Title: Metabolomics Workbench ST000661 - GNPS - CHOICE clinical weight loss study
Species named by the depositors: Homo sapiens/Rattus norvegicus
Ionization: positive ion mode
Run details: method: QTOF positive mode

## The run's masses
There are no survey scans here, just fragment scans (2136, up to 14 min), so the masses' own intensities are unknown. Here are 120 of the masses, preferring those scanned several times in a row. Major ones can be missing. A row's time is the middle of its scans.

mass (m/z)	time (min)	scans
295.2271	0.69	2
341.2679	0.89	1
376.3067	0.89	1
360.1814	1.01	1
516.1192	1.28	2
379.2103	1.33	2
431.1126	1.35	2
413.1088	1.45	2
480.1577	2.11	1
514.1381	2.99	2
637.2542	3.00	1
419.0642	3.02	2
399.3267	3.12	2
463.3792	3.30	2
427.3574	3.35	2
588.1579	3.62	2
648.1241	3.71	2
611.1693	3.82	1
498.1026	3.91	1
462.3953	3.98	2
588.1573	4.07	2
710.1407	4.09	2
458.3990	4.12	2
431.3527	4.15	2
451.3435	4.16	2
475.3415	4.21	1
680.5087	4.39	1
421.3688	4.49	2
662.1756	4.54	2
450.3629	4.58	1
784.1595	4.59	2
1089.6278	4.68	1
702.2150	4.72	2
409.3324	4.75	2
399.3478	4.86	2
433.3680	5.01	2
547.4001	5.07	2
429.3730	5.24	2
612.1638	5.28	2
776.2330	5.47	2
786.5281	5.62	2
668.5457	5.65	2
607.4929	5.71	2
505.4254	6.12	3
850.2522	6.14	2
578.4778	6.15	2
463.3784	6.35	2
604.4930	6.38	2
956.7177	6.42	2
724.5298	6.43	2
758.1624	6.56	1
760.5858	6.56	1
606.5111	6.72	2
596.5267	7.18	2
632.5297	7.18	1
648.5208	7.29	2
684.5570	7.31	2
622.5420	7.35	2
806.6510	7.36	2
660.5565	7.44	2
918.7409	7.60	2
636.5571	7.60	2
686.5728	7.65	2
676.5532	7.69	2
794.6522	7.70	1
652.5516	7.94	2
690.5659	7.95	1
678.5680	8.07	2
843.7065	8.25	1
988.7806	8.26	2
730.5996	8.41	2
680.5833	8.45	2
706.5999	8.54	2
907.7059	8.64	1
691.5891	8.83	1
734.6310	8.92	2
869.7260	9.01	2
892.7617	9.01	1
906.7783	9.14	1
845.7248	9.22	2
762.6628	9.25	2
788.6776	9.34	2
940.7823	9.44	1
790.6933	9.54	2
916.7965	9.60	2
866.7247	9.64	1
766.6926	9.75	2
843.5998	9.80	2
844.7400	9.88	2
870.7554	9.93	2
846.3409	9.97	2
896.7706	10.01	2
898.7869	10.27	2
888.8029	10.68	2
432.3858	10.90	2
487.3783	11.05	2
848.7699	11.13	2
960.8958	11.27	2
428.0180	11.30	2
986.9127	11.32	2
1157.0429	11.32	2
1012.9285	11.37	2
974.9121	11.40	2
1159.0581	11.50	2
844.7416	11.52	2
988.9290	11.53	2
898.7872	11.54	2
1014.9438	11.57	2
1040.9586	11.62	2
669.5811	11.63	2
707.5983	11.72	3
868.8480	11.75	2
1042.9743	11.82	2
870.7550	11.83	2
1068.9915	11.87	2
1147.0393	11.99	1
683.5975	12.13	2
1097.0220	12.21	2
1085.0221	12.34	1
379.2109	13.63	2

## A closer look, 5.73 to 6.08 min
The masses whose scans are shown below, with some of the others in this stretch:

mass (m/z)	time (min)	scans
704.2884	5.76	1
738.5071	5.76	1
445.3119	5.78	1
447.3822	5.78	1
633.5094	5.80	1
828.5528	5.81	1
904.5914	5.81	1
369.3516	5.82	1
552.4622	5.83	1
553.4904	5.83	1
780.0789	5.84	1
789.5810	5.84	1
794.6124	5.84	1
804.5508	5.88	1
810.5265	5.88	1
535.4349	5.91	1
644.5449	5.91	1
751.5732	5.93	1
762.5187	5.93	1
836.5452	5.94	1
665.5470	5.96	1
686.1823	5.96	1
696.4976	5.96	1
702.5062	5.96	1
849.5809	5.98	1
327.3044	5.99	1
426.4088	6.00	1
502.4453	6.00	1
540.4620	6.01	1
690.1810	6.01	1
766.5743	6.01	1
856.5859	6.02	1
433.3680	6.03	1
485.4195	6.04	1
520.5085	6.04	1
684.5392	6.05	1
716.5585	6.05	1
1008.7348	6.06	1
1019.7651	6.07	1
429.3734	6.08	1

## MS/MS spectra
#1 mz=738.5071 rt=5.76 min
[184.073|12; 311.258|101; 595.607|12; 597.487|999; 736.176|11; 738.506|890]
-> Lipid: PE 36:5 (C41H72NO8P, [M+H]+).
Annotated peaks: 738.506 C41H73NO8P+ (precursor); 311.258 C19H35O3+

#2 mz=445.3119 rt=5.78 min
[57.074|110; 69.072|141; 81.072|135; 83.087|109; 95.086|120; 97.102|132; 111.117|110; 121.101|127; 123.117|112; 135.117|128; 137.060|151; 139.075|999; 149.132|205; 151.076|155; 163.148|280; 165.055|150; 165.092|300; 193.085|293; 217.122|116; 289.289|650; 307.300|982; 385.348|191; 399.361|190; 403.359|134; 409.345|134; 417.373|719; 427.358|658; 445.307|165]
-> Tentatively Menaquinone-4, CC(C)=CCCC(C)=CCCC(C)=CCCC(C)=CCC1=C(C)C(=O)c2ccccc2C1=O (C31H40O2, [M+H]+).

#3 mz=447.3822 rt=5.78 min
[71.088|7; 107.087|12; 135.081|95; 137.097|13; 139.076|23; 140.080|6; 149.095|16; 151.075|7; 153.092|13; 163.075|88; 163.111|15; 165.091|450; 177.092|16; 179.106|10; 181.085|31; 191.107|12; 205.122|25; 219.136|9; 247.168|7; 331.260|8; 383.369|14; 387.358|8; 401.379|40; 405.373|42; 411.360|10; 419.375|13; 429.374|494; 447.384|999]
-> Ion C29H51O3+, likely [M+H]+ of C29H50O3; structure open.
Annotated peaks: 447.384 C29H51O3+ (precursor); 429.374 C29H49O2+ (loss of H2O); 405.373 C27H49O2+ (loss of C2H2O); 401.379 C28H49O+ (loss of CH2O2); 205.122 C13H17O2+; 165.091 C10H13O2+; 163.075 C10H11O2+; 139.076 C8H11O2+; 135.081 C9H11O+
Chance of each structure for C29H50O3 [M+H]+: Tocopherylquinone, CC1=C(C)C(=O)C(CCC(C)(O)CCCC(C)CCCC(C)CCCC(C)C)=C(C)C1=O 0.50; CC1=C(C)C(=O)C2(CCC(C)CCCC(C)CCCC(C)CCCC(C)C)OC2(C)C1=O 0.06; CC1=C(C)C2=C(CCC(C)(CCCC(C)CCCC(C)CCCC(C)C)O2)C(C)(O)C1=O 0.06; Cc1c(O)c(C)c2c(c1CO)OC(C)(CCCC(C)CCCC(C)CCCC(C)C)CC2 0.05; CC1=C(C)C(C)(O)C(=O)C2=C1OC(C)(CCCC(C)CCCC(C)CCCC(C)C)CC2 0.04; not listed 0.29

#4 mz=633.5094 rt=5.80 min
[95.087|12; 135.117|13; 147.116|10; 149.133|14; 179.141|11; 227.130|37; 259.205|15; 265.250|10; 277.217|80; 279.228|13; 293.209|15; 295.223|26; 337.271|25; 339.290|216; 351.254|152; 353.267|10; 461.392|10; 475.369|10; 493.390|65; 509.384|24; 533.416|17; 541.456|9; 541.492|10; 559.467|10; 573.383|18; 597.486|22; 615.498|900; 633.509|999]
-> Tentative composition C39H69O6+.
Annotated peaks: 633.509 C39H69O6+ (precursor); 615.498 C39H67O5+ (loss of H2O); 493.390 C30H53O5+; 351.254 C21H35O4+; 339.290 C21H39O3+; 277.217 C18H29O2+

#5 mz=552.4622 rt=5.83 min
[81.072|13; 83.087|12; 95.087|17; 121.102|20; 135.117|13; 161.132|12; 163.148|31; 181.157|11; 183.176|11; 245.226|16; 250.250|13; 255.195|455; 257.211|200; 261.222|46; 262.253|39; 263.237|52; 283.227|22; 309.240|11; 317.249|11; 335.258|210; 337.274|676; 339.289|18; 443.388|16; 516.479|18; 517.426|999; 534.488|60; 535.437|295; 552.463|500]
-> Lipid: DG 30:3 (C33H58O5, [M+NH4]+).
Annotated peaks: 552.463 C33H62NO5+ (precursor); 535.437 C33H59O5+ (loss of NH3); 517.426 C33H57O4+ (loss of H2O + NH3); 337.274 C21H37O3+; 335.258 C21H35O3+; 263.237 C18H31O+; 261.222 C18H29O+; 257.211 C15H29O3+; 255.195 C15H27O3+

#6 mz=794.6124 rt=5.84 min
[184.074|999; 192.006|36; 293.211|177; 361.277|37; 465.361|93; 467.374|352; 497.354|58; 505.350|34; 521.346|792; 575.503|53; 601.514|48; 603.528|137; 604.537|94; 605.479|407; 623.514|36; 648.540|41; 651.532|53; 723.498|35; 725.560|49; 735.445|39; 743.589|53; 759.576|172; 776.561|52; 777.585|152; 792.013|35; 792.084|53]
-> Losses from the precursor: NH3 to 777.585, H2O + NH3 to 759.576. No formula scored well. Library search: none.

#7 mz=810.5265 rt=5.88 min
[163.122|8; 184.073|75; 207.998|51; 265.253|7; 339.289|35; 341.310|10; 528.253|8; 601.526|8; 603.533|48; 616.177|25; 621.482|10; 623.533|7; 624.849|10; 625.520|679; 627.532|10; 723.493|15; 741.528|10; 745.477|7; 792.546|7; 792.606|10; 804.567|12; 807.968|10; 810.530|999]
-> Lipid: PS 38:5 (C44H76NO10P, [M+H]+).
Annotated peaks: 810.530 C44H77NO10P+ (precursor); 603.533 C39H71O4+; 339.289 C21H39O3+

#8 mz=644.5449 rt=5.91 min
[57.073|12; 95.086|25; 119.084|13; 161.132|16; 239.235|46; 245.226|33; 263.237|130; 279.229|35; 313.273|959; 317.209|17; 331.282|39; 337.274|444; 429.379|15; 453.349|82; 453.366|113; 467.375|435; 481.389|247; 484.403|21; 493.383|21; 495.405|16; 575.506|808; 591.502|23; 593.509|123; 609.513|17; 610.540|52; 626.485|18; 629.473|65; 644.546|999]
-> Tentative composition C37H74NO7+.

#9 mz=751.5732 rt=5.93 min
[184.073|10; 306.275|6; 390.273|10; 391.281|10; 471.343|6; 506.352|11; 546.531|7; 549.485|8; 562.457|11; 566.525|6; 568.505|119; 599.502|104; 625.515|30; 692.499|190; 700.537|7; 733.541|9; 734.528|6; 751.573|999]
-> Lipid SM 36:2;O2 (C41H81N2O6P, [M+Na]+); chains and positions are not fixed.
Annotated peaks: 751.573 C41H81N2NaO6P+ (precursor); 692.499 C38H72NNaO6P+ (loss of C3H9N)

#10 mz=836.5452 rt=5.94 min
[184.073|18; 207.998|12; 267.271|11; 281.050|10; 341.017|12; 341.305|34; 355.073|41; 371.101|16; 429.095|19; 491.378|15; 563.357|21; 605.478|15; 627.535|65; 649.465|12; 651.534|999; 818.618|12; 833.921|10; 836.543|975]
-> Fragments are those of a phosphatidylserine. Mass fits PS 40:6, C46H78NO10P, as [M+H]+. Only the total of carbons and double bonds is known.
Annotated peaks: 836.543 C46H79NO10P+ (precursor); 627.535 C41H71O4+; 355.073 C19H16O5P+

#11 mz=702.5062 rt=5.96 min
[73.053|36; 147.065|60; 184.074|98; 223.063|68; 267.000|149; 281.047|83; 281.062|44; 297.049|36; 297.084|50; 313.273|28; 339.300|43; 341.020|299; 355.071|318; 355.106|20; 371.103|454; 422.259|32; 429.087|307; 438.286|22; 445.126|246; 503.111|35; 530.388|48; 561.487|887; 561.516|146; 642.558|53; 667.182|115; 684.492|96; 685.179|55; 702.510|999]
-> Tentative composition C38H73NO8P+.

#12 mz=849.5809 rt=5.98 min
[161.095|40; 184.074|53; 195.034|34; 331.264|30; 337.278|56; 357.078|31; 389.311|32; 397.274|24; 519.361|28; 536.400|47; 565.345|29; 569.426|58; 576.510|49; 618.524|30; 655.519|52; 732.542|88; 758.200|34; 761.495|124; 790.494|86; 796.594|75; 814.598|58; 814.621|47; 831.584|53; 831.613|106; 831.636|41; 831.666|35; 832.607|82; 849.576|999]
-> Tentative composition C46H84NNaO9P+. The selected precursor is its M+1 isotope peak.

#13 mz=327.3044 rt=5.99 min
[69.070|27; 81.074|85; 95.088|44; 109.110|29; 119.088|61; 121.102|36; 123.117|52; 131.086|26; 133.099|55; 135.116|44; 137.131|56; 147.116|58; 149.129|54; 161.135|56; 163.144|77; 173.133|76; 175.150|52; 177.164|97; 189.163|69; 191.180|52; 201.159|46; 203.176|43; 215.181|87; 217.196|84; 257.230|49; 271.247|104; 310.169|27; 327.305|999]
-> By mass alone: 173.133 C13H17+, 135.116 C10H15+, 131.086 C10H11+, 123.117 C9H15+, 121.102 C9H13+, 69.070 C5H9+. No formula scored well. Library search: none.

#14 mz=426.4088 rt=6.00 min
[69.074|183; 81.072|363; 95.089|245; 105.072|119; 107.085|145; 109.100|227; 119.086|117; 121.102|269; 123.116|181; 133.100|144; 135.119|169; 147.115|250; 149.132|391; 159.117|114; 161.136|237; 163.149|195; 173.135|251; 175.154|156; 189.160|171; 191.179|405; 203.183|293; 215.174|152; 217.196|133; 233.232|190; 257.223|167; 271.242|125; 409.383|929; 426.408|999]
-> Composition C30H52N+; not identified further. This scan alone may not settle the call.

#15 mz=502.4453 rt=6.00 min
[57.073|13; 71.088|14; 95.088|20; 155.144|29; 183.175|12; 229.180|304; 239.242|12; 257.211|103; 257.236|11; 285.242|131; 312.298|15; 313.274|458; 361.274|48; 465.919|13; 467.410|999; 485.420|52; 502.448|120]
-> Fragments are those of a diacylglycerol. Mass fits DG 26:0, C29H56O5, as [M+NH4]+.
Annotated peaks: 502.448 C29H60NO5+ (precursor); 485.420 C29H57O5+ (loss of NH3); 467.410 C29H55O4+ (loss of H2O + NH3); 313.274 C19H37O3+; 285.242 C17H33O3+; 257.211 C15H29O3+; 229.180 C13H25O3+

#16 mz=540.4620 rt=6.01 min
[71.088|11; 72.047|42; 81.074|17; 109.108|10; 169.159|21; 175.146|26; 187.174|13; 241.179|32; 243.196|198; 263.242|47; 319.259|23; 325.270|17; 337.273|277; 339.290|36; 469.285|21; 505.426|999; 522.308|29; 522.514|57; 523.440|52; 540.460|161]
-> Fragments are those of a diacylglycerol. Mass fits DG 11:0_18:2, C32H58O5, as [M+NH4]+.
Annotated peaks: 540.460 C32H62NO5+ (precursor); 505.426 C32H57O4+ (loss of H2O + NH3); 337.273 C21H37O3+; 243.196 C14H27O3+

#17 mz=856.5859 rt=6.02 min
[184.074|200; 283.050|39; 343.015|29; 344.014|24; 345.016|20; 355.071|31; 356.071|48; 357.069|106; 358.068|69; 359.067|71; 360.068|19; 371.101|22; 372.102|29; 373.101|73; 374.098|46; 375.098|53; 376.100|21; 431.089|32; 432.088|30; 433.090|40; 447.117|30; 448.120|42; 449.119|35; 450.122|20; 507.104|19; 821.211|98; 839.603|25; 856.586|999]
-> Lipid: PC 42:9 (C50H82NO8P, [M+H]+).
Annotated peaks: 856.586 C50H83NO8P+ (precursor); 431.089 C21H20O8P+; 375.098 C19H20O6P+; 359.067 C18H16O6P+; 358.068 C14H17NO8P+; 345.016 C16H10O7P+; 283.050 C15H9NO5+•; 184.074 C5H15NO4P+

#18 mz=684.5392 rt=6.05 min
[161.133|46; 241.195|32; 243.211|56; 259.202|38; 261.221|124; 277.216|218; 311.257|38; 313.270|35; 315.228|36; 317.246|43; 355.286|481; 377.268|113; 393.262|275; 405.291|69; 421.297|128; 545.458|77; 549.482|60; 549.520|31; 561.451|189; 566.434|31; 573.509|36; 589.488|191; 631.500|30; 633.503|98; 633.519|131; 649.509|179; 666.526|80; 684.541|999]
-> Losses from the precursor: H2O to 666.526. By mass alone: 161.133 C12H17+. No formula scored well. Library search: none.

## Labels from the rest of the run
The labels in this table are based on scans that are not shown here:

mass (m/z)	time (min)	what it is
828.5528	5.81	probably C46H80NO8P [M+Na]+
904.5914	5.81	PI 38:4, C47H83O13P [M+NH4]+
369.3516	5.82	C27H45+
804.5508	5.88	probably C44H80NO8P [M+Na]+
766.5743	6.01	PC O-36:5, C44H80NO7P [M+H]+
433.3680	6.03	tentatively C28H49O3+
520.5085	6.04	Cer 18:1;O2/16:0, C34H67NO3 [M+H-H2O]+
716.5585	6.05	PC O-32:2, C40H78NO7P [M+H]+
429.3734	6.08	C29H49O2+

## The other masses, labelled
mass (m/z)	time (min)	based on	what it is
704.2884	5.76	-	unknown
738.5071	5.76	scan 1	PE 36:5, C41H72NO8P [M+H]+
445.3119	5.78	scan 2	tentatively Menaquinone-4, C31H40O2 [M+H]+
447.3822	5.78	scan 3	probably C29H50O3 [M+H]+
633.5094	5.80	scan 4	tentatively C39H69O6+
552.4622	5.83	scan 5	DG 30:3, C33H58O5 [M+NH4]+
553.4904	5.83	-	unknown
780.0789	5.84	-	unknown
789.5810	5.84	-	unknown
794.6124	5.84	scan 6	unknown
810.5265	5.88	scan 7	PS 38:5, C44H76NO10P [M+H]+
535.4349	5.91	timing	probably [M+H]+ of the molecule that gives 552.4622 (DG 30:3)
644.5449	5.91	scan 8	tentatively C37H74NO7+
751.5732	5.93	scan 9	SM 36:2;O2, C41H81N2O6P [M+Na]+
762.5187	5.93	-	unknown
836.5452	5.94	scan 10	PS 40:6, C46H78NO10P [M+H]+
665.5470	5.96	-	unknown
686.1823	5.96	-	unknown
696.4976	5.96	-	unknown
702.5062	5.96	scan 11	tentatively C38H73NO8P+
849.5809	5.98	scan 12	perhaps an isotope peak of C46H84NNaO9P+
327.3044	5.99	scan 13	unknown
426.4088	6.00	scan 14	probably C30H52N+
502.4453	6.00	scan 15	DG 26:0, C29H56O5 [M+NH4]+
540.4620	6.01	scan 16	DG 11:0_18:2, C32H58O5 [M+NH4]+
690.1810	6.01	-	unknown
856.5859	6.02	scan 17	PC 42:9, C50H82NO8P [M+H]+
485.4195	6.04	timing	probably [M+H]+ of the molecule that gives 502.4453 (DG 26:0)
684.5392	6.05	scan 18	unknown
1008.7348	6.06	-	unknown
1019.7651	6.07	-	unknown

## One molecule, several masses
- At 5.83 min, 2 masses probably come from one molecule, DG 30:3 (C33H58O5): 552.4622 [M+NH4]+ and 535.4349 [M+H]+.
- At 6.00 min, 2 masses probably come from one molecule, DG 26:0 (C29H56O5): 502.4453 [M+NH4]+ and 485.4195 [M+H]+.